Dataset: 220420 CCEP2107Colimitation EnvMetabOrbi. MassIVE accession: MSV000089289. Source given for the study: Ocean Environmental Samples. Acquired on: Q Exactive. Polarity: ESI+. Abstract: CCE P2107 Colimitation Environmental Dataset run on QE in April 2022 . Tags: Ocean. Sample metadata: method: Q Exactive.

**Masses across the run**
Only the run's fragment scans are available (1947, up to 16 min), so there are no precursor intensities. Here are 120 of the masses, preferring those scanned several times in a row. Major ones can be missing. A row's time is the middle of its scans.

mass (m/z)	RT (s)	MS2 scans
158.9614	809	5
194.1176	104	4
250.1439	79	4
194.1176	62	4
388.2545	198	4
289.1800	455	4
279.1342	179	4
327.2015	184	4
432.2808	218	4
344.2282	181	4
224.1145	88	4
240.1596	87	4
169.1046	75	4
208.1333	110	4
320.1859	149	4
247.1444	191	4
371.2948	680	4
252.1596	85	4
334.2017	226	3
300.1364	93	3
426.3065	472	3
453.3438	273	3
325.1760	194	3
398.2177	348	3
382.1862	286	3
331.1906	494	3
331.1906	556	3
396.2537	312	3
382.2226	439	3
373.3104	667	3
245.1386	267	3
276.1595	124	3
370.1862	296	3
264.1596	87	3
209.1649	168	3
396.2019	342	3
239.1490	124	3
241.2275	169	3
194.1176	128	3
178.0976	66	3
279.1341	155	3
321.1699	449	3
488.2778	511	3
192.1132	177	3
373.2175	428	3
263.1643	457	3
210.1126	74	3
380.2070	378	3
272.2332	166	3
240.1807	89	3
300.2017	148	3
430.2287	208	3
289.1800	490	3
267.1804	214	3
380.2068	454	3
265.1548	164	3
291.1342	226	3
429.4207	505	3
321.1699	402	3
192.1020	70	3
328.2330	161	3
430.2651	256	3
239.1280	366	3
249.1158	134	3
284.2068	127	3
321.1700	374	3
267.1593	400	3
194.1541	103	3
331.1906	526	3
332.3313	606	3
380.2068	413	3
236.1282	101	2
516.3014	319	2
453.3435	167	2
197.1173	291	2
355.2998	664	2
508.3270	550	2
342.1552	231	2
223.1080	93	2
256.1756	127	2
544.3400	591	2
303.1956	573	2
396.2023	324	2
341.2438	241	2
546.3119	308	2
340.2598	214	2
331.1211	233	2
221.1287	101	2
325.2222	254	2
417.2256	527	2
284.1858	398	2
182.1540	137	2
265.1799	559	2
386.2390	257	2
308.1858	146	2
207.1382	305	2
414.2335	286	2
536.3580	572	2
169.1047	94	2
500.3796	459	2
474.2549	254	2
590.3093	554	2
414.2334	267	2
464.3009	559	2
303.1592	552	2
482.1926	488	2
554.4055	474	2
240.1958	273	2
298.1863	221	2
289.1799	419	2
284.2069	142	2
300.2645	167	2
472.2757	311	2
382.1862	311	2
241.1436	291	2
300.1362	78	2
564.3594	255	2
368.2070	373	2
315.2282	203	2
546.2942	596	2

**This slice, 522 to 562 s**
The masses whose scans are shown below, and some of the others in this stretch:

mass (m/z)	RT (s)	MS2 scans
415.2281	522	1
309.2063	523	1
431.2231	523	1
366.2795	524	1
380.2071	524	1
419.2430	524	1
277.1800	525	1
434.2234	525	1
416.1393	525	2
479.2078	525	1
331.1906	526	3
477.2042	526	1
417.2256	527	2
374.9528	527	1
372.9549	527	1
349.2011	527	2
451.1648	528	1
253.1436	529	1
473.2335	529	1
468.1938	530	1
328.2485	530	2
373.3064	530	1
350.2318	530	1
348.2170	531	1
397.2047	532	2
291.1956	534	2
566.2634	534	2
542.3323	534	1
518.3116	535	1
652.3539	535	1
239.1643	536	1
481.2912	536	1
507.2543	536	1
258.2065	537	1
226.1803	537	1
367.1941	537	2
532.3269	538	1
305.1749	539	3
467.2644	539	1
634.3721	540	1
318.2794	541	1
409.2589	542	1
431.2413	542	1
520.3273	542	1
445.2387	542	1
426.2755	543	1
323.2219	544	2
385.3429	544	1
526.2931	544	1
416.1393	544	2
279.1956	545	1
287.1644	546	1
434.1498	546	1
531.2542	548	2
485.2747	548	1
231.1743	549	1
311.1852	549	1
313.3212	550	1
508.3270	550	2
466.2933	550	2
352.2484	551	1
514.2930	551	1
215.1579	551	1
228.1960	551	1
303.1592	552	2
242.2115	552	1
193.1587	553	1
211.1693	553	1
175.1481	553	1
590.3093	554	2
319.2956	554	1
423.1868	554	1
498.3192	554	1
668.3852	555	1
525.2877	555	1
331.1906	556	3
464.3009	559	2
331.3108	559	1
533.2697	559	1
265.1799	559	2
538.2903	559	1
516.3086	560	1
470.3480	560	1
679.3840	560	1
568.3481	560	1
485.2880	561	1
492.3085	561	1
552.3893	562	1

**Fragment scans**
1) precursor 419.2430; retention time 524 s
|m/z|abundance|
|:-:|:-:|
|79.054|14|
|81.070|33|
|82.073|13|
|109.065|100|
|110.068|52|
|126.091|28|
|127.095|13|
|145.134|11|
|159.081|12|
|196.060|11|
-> Best ion formula, uncertain: C24H35O6+.

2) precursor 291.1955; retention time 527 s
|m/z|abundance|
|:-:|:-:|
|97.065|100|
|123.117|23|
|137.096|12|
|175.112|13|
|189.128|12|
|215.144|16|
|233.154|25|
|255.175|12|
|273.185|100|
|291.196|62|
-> Level 3: related to the [M+H]+ ion of Medrysone, CC(=O)C1CCC2C3CC(C)C4=CC(=O)CCC4(C)C3C(O)CC12C, with -C4H6 (-54.0470 Da). Ion C18H27O3+, neutral C18H26O3. The link is tentative.
Annotated peaks: 97.065 = C6H9O+; 137.096 = C9H13O+; 175.112 = C12H15O+; 189.128 = C13H17O+; 215.144 = C15H19O+ loss of C3H8O2; 255.175 = C18H23O+ loss of 2 H2O; 273.185 = C18H25O2+ loss of H2O; 291.196 = C18H27O3+ precursor

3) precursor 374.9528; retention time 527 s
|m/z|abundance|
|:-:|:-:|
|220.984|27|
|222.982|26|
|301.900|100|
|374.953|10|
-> Best ion formula, uncertain: C13H15Br2N2O+. What was isolated is the M+2 isotope of that ion.

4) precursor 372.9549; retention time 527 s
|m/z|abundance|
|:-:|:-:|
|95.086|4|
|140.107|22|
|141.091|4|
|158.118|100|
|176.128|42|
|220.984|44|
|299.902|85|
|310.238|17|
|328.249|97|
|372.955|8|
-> Best ion formula, uncertain: C13H15Br2N2O+. Much of the strong signal is not assigned to this ion.

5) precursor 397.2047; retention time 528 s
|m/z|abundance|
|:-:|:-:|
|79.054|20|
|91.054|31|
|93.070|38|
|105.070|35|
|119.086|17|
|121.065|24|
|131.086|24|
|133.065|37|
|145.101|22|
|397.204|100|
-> Tentative formulas, best first: C21H33O5S+, score 0.26. By mass alone: 145.101 C11H13+, 131.086 C10H11+, 121.065 C8H9O+, 119.086 C9H11+, 105.070 C8H9+, 93.070 C7H9+, 91.054 C7H7+, 79.054 C6H7+.

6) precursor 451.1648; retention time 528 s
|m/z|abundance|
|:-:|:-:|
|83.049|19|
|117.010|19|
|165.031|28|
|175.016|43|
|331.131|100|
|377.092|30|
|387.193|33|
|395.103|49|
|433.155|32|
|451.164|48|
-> Tentative formulas, best first: C19H33O8P2+, score 0.83; C24H29NaO5P+, score 0.09. The first would be C19H32O8P2 as [M+H]+. If C19H33O8P2+: peaks explained: 433.155 C19H31O7P2+, 395.103 C15H25O8P2+, 377.092 C15H23O7P2+, 175.016 C6H8O4P+, 165.031 C5H10O4P+, 83.049 C5H7O+. Precursor loses H2O to 433.155, C4H8 to 395.103.

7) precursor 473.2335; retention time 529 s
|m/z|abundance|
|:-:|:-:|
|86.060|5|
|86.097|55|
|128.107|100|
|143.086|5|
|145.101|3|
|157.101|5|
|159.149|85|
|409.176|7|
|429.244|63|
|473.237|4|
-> Tentative formulas, best first: C18H37N2O12+, score 0.10. Precursor loses CO2 to 429.244. By mass alone: 159.149 C8H19N2O+, 157.101 C12H13+, 128.107 C7H14NO+, 86.097 C5H12N+, 86.060 C4H8NO+.

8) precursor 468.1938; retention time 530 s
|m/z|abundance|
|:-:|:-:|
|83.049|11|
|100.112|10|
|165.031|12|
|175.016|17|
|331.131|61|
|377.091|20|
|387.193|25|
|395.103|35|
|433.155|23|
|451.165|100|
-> By mass alone: 100.112 C6H14N+, 83.049 C5H7O+.

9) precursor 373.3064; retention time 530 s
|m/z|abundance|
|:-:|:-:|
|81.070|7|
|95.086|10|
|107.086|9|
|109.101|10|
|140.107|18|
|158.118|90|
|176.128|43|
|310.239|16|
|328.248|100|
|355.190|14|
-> Best ion formula, uncertain: C20H41N2O4+.
Annotated peaks: 81.070 = C6H9+; 95.086 = C7H11+; 107.086 = C8H11+; 109.101 = C8H13+; 140.107 = C8H14NO+; 158.118 = C8H16NO2+; 176.128 = C8H18NO3+; 310.239 = C18H32NO3+; 328.248 = C18H34NO4+ loss of C2H7N

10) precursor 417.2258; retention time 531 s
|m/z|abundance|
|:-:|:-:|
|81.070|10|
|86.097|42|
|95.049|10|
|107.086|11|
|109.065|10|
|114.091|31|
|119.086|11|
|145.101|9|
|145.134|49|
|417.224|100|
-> By mass alone: 145.134 C7H17N2O+, 145.101 C11H13+, 119.086 C9H11+, 114.091 C6H12NO+, 109.065 C7H9O+, 107.086 C8H11+, 95.049 C6H7O+, 86.097 C5H12N+, 81.070 C6H9+.

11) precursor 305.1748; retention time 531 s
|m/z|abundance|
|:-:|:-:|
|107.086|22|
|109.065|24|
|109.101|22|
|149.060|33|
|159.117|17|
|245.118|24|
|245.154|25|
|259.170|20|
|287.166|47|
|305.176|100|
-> Ion formula C18H25O4+; adduct and structure open.
Annotated peaks: 107.086 = C8H11+; 109.065 = C7H9O+; 109.101 = C8H13+; 149.060 = C9H9O2+; 159.117 = C12H15+; 245.118 = C15H17O3+ loss of C3H8O; 245.154 = C16H21O2+ loss of C2H4O2; 259.170 = C17H23O2+ loss of CH2O2; 305.176 = C18H25O4+ precursor

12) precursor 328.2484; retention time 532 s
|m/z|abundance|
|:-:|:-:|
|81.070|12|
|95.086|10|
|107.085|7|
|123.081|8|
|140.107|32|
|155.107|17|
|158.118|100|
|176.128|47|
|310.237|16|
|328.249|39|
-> Ion formula C18H34NO4+; adduct and structure open.
Annotated peaks: 81.070 = C6H9+; 95.086 = C7H11+; 107.085 = C8H11+; 123.081 = C8H11O+; 140.107 = C8H14NO+; 155.107 = C9H15O2+; 158.118 = C8H16NO2+; 176.128 = C8H18NO3+; 310.237 = C18H32NO3+ loss of H2O; 328.249 = C18H34NO4+ precursor

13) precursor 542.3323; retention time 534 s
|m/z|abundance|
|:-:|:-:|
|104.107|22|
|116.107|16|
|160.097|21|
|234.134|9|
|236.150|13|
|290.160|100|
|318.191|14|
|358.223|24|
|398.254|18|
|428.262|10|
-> Best ion formula, uncertain: C28H48NO9+.
Annotated peaks: 104.107 = C5H14NO+; 116.107 = C6H14NO+; 160.097 = C7H14NO3+; 234.134 = C10H20NO5+; 236.150 = C10H22NO5+; 290.160 = C13H24NO6+; 318.191 = C15H28NO6+; 358.223 = C18H32NO6+; 398.254 = C21H36NO6+

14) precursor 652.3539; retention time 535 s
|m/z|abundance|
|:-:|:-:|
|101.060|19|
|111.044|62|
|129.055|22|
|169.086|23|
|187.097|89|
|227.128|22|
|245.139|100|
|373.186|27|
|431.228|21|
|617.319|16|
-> C30H54NO14+; most likely C30H50O14 as [M+NH4]+. No structure assigned. Class: Carboxylic acids and derivatives.
Annotated peaks: 101.060 = C5H9O2+; 111.044 = C6H7O2+; 129.055 = C6H9O3+; 169.086 = C9H13O3+; 187.097 = C9H15O4+; 227.128 = C12H19O4+; 245.139 = C12H21O5+; 373.186 = C18H29O8+; 431.228 = C21H35O9+; 617.319 = C30H49O13+ loss of H2O + NH3

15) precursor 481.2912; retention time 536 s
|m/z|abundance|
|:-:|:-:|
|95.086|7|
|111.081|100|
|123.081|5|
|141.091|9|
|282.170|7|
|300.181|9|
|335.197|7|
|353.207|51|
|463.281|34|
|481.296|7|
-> Ion formula C25H41N2O7+; adduct and structure open.
Annotated peaks: 95.086 = C7H11+; 111.081 = C7H11O+; 123.081 = C8H11O+; 141.091 = C8H13O2+; 282.170 = C15H24NO4+; 300.181 = C15H26NO5+; 335.197 = C18H27N2O4+; 353.207 = C18H29N2O5+; 463.281 = C25H39N2O6+ loss of H2O; 481.296 = C25H41N2O7+ precursor

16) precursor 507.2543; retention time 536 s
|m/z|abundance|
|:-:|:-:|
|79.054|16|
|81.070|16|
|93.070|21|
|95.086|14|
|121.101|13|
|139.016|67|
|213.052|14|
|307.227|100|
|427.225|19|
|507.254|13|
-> By mass alone: 95.086 C7H11+, 93.070 C7H9+, 81.070 C6H9+, 79.054 C6H7+.

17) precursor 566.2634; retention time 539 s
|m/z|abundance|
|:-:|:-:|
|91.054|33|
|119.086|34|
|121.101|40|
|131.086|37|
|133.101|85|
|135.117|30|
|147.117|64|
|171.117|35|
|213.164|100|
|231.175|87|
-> Tentatively the lipid SQMG 16:4 (C25H40O11S, [M+NH4]+).
Annotated peaks: 91.054 = C7H7+; 119.086 = C9H11+; 131.086 = C10H11+; 133.101 = C10H13+; 135.117 = C10H15+; 147.117 = C11H15+; 171.117 = C13H15+; 213.164 = C16H21+; 231.175 = C16H23O+

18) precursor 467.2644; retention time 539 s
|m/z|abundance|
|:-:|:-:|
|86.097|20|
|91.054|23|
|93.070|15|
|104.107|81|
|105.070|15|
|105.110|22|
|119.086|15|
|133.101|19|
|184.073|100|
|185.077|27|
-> By mass alone: 133.101 C10H13+, 119.086 C9H11+, 105.070 C8H9+, 104.107 C5H14NO+, 93.070 C7H9+, 91.054 C7H7+, 86.097 C5H12N+.

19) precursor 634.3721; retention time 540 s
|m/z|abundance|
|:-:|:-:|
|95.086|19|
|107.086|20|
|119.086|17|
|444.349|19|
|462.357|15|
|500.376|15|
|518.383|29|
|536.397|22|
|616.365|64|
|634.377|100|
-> Precursor loses H3PO4 to 536.397. By mass alone: 119.086 C9H11+, 107.086 C8H11+, 95.086 C7H11+.

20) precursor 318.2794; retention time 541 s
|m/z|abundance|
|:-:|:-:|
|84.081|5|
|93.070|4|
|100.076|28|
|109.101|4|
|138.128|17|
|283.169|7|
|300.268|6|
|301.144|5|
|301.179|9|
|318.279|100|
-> Ion formula C21H36NO+; adduct and structure open.
Annotated peaks: 84.081 = C5H10N+; 93.070 = C7H9+; 100.076 = C5H10NO+; 109.101 = C8H13+; 138.128 = C9H16N+; 318.279 = C21H36NO+ precursor

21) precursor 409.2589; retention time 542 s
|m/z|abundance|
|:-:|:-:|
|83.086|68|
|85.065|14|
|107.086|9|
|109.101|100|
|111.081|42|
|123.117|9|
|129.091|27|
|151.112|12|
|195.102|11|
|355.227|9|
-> C23H37O6+; most likely C23H36O6 as [M+H]+. No structure assigned.
Annotated peaks: 83.086 = C6H11+; 85.065 = C5H9O+; 107.086 = C8H11+; 109.101 = C8H13+; 111.081 = C7H11O+; 123.117 = C9H15+; 129.091 = C7H13O2+; 151.112 = C10H15O+; 195.102 = C11H15O3+; 355.227 = C23H31O3+ loss of 3 H2O

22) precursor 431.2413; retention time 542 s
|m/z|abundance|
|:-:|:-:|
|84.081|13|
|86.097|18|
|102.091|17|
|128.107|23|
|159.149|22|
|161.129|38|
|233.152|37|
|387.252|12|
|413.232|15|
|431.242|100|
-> Elutes with scan 21, and together they fit one molecule, C23H36O6, as [M+H]+ there and [M+Na]+ here. Without that clue: Precursor loses H2O to 413.232, CO2 to 387.252. By mass alone: 161.129 C7H17N2O2+, 159.149 C8H19N2O+, 128.107 C7H14NO+, 102.091 C5H12NO+, 86.097 C5H12N+, 84.081 C5H10N+.

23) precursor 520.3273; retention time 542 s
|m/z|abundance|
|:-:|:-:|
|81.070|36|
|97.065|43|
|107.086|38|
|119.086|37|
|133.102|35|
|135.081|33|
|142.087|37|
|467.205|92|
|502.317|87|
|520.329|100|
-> Best ion formula, uncertain: C29H46NO7+.
Annotated peaks: 81.070 = C6H9+; 97.065 = C6H9O+; 107.086 = C8H11+; 119.086 = C9H11+; 133.102 = C10H13+; 135.081 = C9H11O+; 142.087 = C7H12NO2+; 502.317 = C29H44NO6+ loss of H2O; 520.329 = C29H46NO7+ precursor

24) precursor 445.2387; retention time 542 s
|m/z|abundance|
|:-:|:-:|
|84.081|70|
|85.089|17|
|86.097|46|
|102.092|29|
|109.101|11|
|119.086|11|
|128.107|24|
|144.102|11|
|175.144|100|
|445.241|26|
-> By mass alone: 144.102 C7H14NO2+, 128.107 C7H14NO+, 119.086 C9H11+, 109.101 C8H13+, 102.092 C5H12NO+, 86.097 C5H12N+, 84.081 C5H10N+.

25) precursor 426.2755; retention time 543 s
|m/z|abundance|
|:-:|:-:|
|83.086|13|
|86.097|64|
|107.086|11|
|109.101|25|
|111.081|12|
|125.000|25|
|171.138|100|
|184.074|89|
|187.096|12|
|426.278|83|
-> By mass alone: 171.138 C10H19O2+, 111.081 C7H11O+, 109.101 C8H13+, 107.086 C8H11+, 86.097 C5H12N+, 83.086 C6H11+.

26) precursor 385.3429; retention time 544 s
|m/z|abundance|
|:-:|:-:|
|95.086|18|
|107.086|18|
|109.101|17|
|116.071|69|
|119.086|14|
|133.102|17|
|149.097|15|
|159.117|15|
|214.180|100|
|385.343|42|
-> C22H45N2O3+; most likely C22H44N2O3 as [M+H]+. No structure assigned. This scan alone may not settle the call.
Annotated peaks: 95.086 = C7H11+; 107.086 = C8H11+; 109.101 = C8H13+; 116.071 = C5H10NO2+; 119.086 = C9H11+; 133.102 = C10H13+; 149.097 = C10H13O+; 159.117 = C12H15+; 214.180 = C12H24NO2+; 385.343 = C22H45N2O3+ precursor

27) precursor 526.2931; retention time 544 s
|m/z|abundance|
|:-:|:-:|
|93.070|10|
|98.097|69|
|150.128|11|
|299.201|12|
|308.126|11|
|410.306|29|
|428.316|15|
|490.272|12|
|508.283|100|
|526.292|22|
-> C27H45NO7P+; most likely C27H44NO7P as [M+H]+. No structure assigned.
Annotated peaks: 93.070 = C7H9+; 98.097 = C6H12N+; 150.128 = C10H16N+; 299.201 = C20H27O2+; 308.126 = C12H23NO6P+; 428.316 = C27H42NO3+ loss of H3PO4; 490.272 = C27H41NO5P+ loss of 2 H2O; 508.283 = C27H43NO6P+ loss of H2O; 526.292 = C27H45NO7P+ precursor

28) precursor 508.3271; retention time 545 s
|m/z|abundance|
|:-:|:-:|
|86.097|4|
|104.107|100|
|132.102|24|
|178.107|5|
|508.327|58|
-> Likely CCC=CCC=CCC=CCC=CCC=CCC(=O)OCC(O)COC(OCC[N+](C)(C)C)C(=O)[O-] or a close isomer (C28H45NO7, [M+H]+).
Annotated peaks: 86.097 = C5H12N+; 104.107 = C5H14NO+; 132.102 = C6H14NO2+; 178.107 = C7H16NO4+; 508.327 = C28H46NO7+ precursor

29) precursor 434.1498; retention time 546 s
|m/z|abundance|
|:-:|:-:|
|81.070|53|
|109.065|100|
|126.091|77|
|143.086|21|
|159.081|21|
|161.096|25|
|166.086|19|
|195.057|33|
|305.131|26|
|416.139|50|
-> C20H30Cl2NO5+; most likely C20H29Cl2NO5 as [M+H]+. No structure assigned.
Annotated peaks: 81.070 = C6H9+; 109.065 = C7H9O+; 126.091 = C7H12NO+; 143.086 = C11H11+; 159.081 = C11H11O+; 161.096 = C11H13O+; 166.086 = C9H12NO2+; 195.057 = C11H12ClO+; 305.131 = C18H22ClO2+; 416.139 = C20H28Cl2NO4+ loss of H2O

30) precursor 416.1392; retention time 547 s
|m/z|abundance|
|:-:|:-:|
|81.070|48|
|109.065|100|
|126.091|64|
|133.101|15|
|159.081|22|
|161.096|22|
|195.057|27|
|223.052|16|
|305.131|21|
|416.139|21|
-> Elutes with scan 29, and together they fit one molecule, C20H29Cl2NO5, as [M+H]+ there and [M+H-H2O]+ here. The ion is then C20H28Cl2NO4+.
Annotated peaks: 81.070 = C6H9+; 109.065 = C7H9O+; 126.091 = C7H12NO+; 133.101 = C10H13+; 159.081 = C11H11O+; 161.096 = C11H13O+; 195.057 = C11H12ClO+; 223.052 = C12H12ClO2+; 305.131 = C18H22ClO2+; 416.139 = C20H28Cl2NO4+ precursor

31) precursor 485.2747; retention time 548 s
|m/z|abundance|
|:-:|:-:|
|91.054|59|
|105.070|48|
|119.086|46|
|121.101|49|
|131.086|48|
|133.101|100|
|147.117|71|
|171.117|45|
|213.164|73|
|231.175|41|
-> Tentatively the lipid MGMG 16:4 (C25H40O9, [M+H]+).
Annotated peaks: 91.054 = C7H7+; 105.070 = C8H9+; 119.086 = C9H11+; 131.086 = C10H11+; 133.101 = C10H13+; 147.117 = C11H15+; 171.117 = C13H15+; 213.164 = C16H21+; 231.175 = C16H23O+

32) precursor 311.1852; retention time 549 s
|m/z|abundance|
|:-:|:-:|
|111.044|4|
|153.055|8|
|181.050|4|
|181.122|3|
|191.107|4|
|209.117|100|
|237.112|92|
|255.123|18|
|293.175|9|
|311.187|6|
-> C17H27O5+; most likely C17H26O5 as [M+H]+. No structure assigned.
Annotated peaks: 153.055 = C8H9O3+; 181.050 = C9H9O4+; 191.107 = C12H15O2+; 209.117 = C12H17O3+; 237.112 = C13H17O4+ loss of C4H10O; 255.123 = C13H19O5+ loss of C4H8; 293.175 = C17H25O4+ loss of H2O; 311.187 = C17H27O5+ precursor

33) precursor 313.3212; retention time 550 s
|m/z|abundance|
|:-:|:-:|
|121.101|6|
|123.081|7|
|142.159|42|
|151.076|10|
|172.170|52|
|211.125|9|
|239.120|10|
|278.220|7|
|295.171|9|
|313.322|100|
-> C19H41N2O+; most likely C19H40N2O as [M+H]+. No structure assigned. Class: Carboxylic acids and derivatives.
Annotated peaks: 123.081 = C8H11O+; 142.159 = C9H20N+; 172.170 = C10H22NO+; 313.322 = C19H41N2O+ precursor

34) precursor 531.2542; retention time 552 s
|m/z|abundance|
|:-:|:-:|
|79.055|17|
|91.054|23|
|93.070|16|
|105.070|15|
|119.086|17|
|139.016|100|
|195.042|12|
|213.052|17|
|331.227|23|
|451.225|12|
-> Tentative formulas, best first: C26H44O7PS+, score 0.10. By mass alone: 119.086 C9H11+, 105.070 C8H9+, 93.070 C7H9+, 91.054 C7H7+, 79.055 C6H7+.

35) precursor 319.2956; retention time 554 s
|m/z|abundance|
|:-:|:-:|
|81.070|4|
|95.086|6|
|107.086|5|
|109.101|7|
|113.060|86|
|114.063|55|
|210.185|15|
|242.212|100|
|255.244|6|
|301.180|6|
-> By mass alone: 113.060 C6H9O2+, 109.101 C8H13+, 95.086 C7H11+.

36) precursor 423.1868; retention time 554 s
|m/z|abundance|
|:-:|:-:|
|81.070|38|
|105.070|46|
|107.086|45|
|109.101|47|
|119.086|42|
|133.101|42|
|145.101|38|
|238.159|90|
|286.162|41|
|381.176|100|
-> Tentative formulas, best first: C22H32ClN2O2S+, score 0.53. The first would be C22H31ClN2O2S as [M+H]+. If C22H32ClN2O2S+: peaks explained: 381.176 C20H30ClN2OS+, 286.162 C18H24NS+, 238.159 C17H20N+, 145.101 C11H13+, 133.101 C10H13+, 119.086 C9H11+, 109.101 C8H13+, 107.086 C8H11+, 105.070 C8H9+, 81.070 C6H9+. Precursor loses C2H2O to 381.176.

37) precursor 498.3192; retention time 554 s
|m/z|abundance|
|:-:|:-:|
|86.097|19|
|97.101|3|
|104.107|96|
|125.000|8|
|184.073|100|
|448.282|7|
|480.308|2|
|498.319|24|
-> Tentatively the lipid LPC 15:0;O (C23H48NO8P, [M+H]+).
Annotated peaks: 86.097 = C5H12N+; 104.107 = C5H14NO+; 125.000 = C2H6O4P+; 184.073 = C5H15NO4P+; 448.282 = C22H43NO6P+; 498.319 = C23H49NO8P+ precursor

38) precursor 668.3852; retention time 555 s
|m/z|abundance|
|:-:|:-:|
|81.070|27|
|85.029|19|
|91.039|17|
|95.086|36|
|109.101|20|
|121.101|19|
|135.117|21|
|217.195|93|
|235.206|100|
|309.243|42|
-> Best ion formula, uncertain: C31H58NO14+.
Annotated peaks: 81.070 = C6H9+; 85.029 = C4H5O2+; 91.039 = C3H7O3+; 95.086 = C7H11+; 109.101 = C8H13+; 135.117 = C10H15+; 217.195 = C16H25+; 235.206 = C16H27O+; 309.243 = C19H33O3+

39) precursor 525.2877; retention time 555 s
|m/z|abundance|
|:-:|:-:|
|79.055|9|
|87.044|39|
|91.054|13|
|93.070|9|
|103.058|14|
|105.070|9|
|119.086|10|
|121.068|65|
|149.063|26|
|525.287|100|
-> Tentative formulas, best first: C28H45O7S+, score 0.68. The first would be C28H44O7S as [M+H]+. If C28H45O7S+: peaks explained: 149.063 C6H13O2S+, 121.068 C5H13OS+, 119.086 C9H11+, 105.070 C8H9+, 103.058 C5H11S+, 93.070 C7H9+, 91.054 C7H7+, 87.044 C4H7O2+, 79.055 C6H7+.

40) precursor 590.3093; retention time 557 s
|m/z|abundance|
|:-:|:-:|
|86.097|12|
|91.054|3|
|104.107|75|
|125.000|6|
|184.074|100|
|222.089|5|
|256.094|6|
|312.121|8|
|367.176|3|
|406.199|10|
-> Best ion formula, uncertain: C28H49NO10P+.
Annotated peaks: 86.097 = C5H12N+; 104.107 = C5H14NO+; 125.000 = C2H6O4P+; 184.074 = C5H15NO4P+; 222.089 = C8H17NO4P+; 256.094 = C8H19NO6P+; 312.121 = C11H23NO7P+; 406.199 = C18H33NO7P+

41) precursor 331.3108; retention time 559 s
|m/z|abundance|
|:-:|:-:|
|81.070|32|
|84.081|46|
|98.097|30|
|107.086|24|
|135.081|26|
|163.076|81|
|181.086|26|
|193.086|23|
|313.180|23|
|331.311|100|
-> Ion formula C22H39N2+; adduct and structure open.

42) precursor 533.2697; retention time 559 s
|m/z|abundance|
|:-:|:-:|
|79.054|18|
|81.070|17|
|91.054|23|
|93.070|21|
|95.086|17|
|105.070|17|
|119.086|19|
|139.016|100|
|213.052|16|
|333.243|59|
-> Tentative formulas, best first: C26H46O7PS+, score 0.09. By mass alone: 119.086 C9H11+, 105.070 C8H9+, 95.086 C7H11+, 93.070 C7H9+, 91.054 C7H7+, 81.070 C6H9+, 79.054 C6H7+.

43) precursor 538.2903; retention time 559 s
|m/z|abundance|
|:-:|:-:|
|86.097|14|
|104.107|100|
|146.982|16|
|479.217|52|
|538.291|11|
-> Tentatively the lipid LPC 18:4 (C26H46NO7P, [M+Na]+).
Annotated peaks: 86.097 = C5H12N+; 104.107 = C5H14NO+; 146.982 = C2H5NaO4P+; 479.217 = C23H37NaO7P+ loss of C3H9N; 538.291 = C26H46NNaO7P+ precursor

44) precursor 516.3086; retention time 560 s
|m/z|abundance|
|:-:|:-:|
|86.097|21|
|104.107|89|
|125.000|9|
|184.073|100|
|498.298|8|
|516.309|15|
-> Elutes with scan 43, and the two masses fit one molecule, C26H46NO7P, as [M+Na]+ there and [M+H]+ here. Fragments are those of a lysophosphatidylcholine. Mass fits LPC 18:4, C26H46NO7P, as [M+H]+.
Annotated peaks: 86.097 = C5H12N+; 104.107 = C5H14NO+; 125.000 = C2H6O4P+; 184.073 = C5H15NO4P+; 498.298 = C26H45NO6P+ loss of H2O; 516.309 = C26H47NO7P+ precursor

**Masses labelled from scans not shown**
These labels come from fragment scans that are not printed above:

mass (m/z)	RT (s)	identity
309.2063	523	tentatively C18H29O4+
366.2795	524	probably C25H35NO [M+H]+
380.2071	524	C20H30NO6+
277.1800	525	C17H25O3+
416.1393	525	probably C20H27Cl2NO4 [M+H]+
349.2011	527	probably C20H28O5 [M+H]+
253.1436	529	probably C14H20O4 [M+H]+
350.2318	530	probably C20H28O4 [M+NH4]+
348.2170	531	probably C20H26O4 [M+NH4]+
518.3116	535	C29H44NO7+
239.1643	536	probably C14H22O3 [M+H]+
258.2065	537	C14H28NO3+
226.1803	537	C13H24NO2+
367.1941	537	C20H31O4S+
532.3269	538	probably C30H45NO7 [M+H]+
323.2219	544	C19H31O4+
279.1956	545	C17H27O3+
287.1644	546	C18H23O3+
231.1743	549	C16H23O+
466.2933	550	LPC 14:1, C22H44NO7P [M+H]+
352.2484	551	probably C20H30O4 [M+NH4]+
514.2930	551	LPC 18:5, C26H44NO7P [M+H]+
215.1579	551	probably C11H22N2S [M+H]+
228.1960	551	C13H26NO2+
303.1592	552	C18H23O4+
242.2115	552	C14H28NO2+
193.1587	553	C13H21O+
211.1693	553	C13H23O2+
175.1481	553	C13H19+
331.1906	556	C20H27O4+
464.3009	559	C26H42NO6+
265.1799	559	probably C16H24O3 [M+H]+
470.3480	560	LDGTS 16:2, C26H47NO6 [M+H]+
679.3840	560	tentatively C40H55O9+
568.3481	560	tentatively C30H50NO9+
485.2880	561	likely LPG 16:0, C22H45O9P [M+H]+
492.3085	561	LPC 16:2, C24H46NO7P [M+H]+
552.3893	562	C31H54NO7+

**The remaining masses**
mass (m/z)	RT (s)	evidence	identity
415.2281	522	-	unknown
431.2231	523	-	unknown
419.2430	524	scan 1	tentatively C24H35O6+
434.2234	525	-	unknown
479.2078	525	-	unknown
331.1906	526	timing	probably [M+H]+ of the molecule that gives 348.2170 (C20H26O4)
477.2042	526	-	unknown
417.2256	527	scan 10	unknown
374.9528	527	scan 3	perhaps an isotope peak of C13H15Br2N2O+
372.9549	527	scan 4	tentatively C13H15Br2N2O+ (the spectrum may be mixed)
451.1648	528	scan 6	unknown
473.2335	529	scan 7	unknown
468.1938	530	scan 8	unknown
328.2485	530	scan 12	C18H34NO4+
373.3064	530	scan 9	tentatively C20H41N2O4+
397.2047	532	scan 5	unknown
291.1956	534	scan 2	probably C18H26O3 [M+H]+
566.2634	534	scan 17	tentatively SQMG 16:4, C25H40O11S [M+NH4]+
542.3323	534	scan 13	tentatively C28H48NO9+
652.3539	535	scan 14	probably C30H50O14 [M+NH4]+
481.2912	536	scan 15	C25H41N2O7+
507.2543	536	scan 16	unknown
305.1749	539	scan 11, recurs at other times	C18H25O4+ (perhaps background, or a peak's tail)
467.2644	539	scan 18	unknown
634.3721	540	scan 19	unknown
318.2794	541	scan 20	C21H36NO+
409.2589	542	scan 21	probably C23H36O6 [M+H]+
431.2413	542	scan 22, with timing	probably [M+Na]+ of the molecule that gives 409.2589 (C23H36O6)
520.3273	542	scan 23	tentatively C29H46NO7+
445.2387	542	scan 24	unknown
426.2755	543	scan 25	unknown
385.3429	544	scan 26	probably C22H44N2O3 [M+H]+
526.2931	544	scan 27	probably C27H44NO7P [M+H]+
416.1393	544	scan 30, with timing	probably [M+H-H2O]+ of the molecule that gives 434.1498 (C20H29Cl2NO5)
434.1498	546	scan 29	probably C20H29Cl2NO5 [M+H]+
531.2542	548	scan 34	unknown
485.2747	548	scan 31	tentatively MGMG 16:4, C25H40O9 [M+H]+
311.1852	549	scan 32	probably C17H26O5 [M+H]+
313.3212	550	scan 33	probably C19H40N2O [M+H]+
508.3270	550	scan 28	likely CCC=CCC=CCC=CCC=CCC=CCC(=O)OCC(O)COC(OCC[N+](C)(C)C)C(=O)[O-] or an isomer, C28H45NO7 [M+H]+
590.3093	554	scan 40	tentatively C28H49NO10P+
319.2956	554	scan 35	unknown
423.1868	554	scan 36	unknown
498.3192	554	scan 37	tentatively LPC 15:0;O, C23H48NO8P [M+H]+
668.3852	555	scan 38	tentatively C31H58NO14+
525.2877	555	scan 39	unknown
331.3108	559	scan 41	probably C22H39N2+
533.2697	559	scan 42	unknown
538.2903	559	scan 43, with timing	probably [M+Na]+ of the molecule that gives 516.3086 (LPC 18:4)
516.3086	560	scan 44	LPC 18:4, C26H46NO7P [M+H]+

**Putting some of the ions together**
- At 531 s, 2 masses probably come from one molecule, C20H26O4: 348.2170 [M+NH4]+ and 331.1906 [M+H]+.
- At 542 s, 2 masses probably come from one molecule, C23H36O6: 409.2589 [M+H]+ and 431.2413 [M+Na]+.
- At 546 s, 2 masses probably come from one molecule, C20H29Cl2NO5: 434.1498 [M+H]+ and 416.1393 [M+H-H2O]+.
- At 560 s, 2 masses probably come from one molecule, LPC 18:4 (C26H46NO7P): 516.3086 [M+H]+ and 538.2903 [M+Na]+.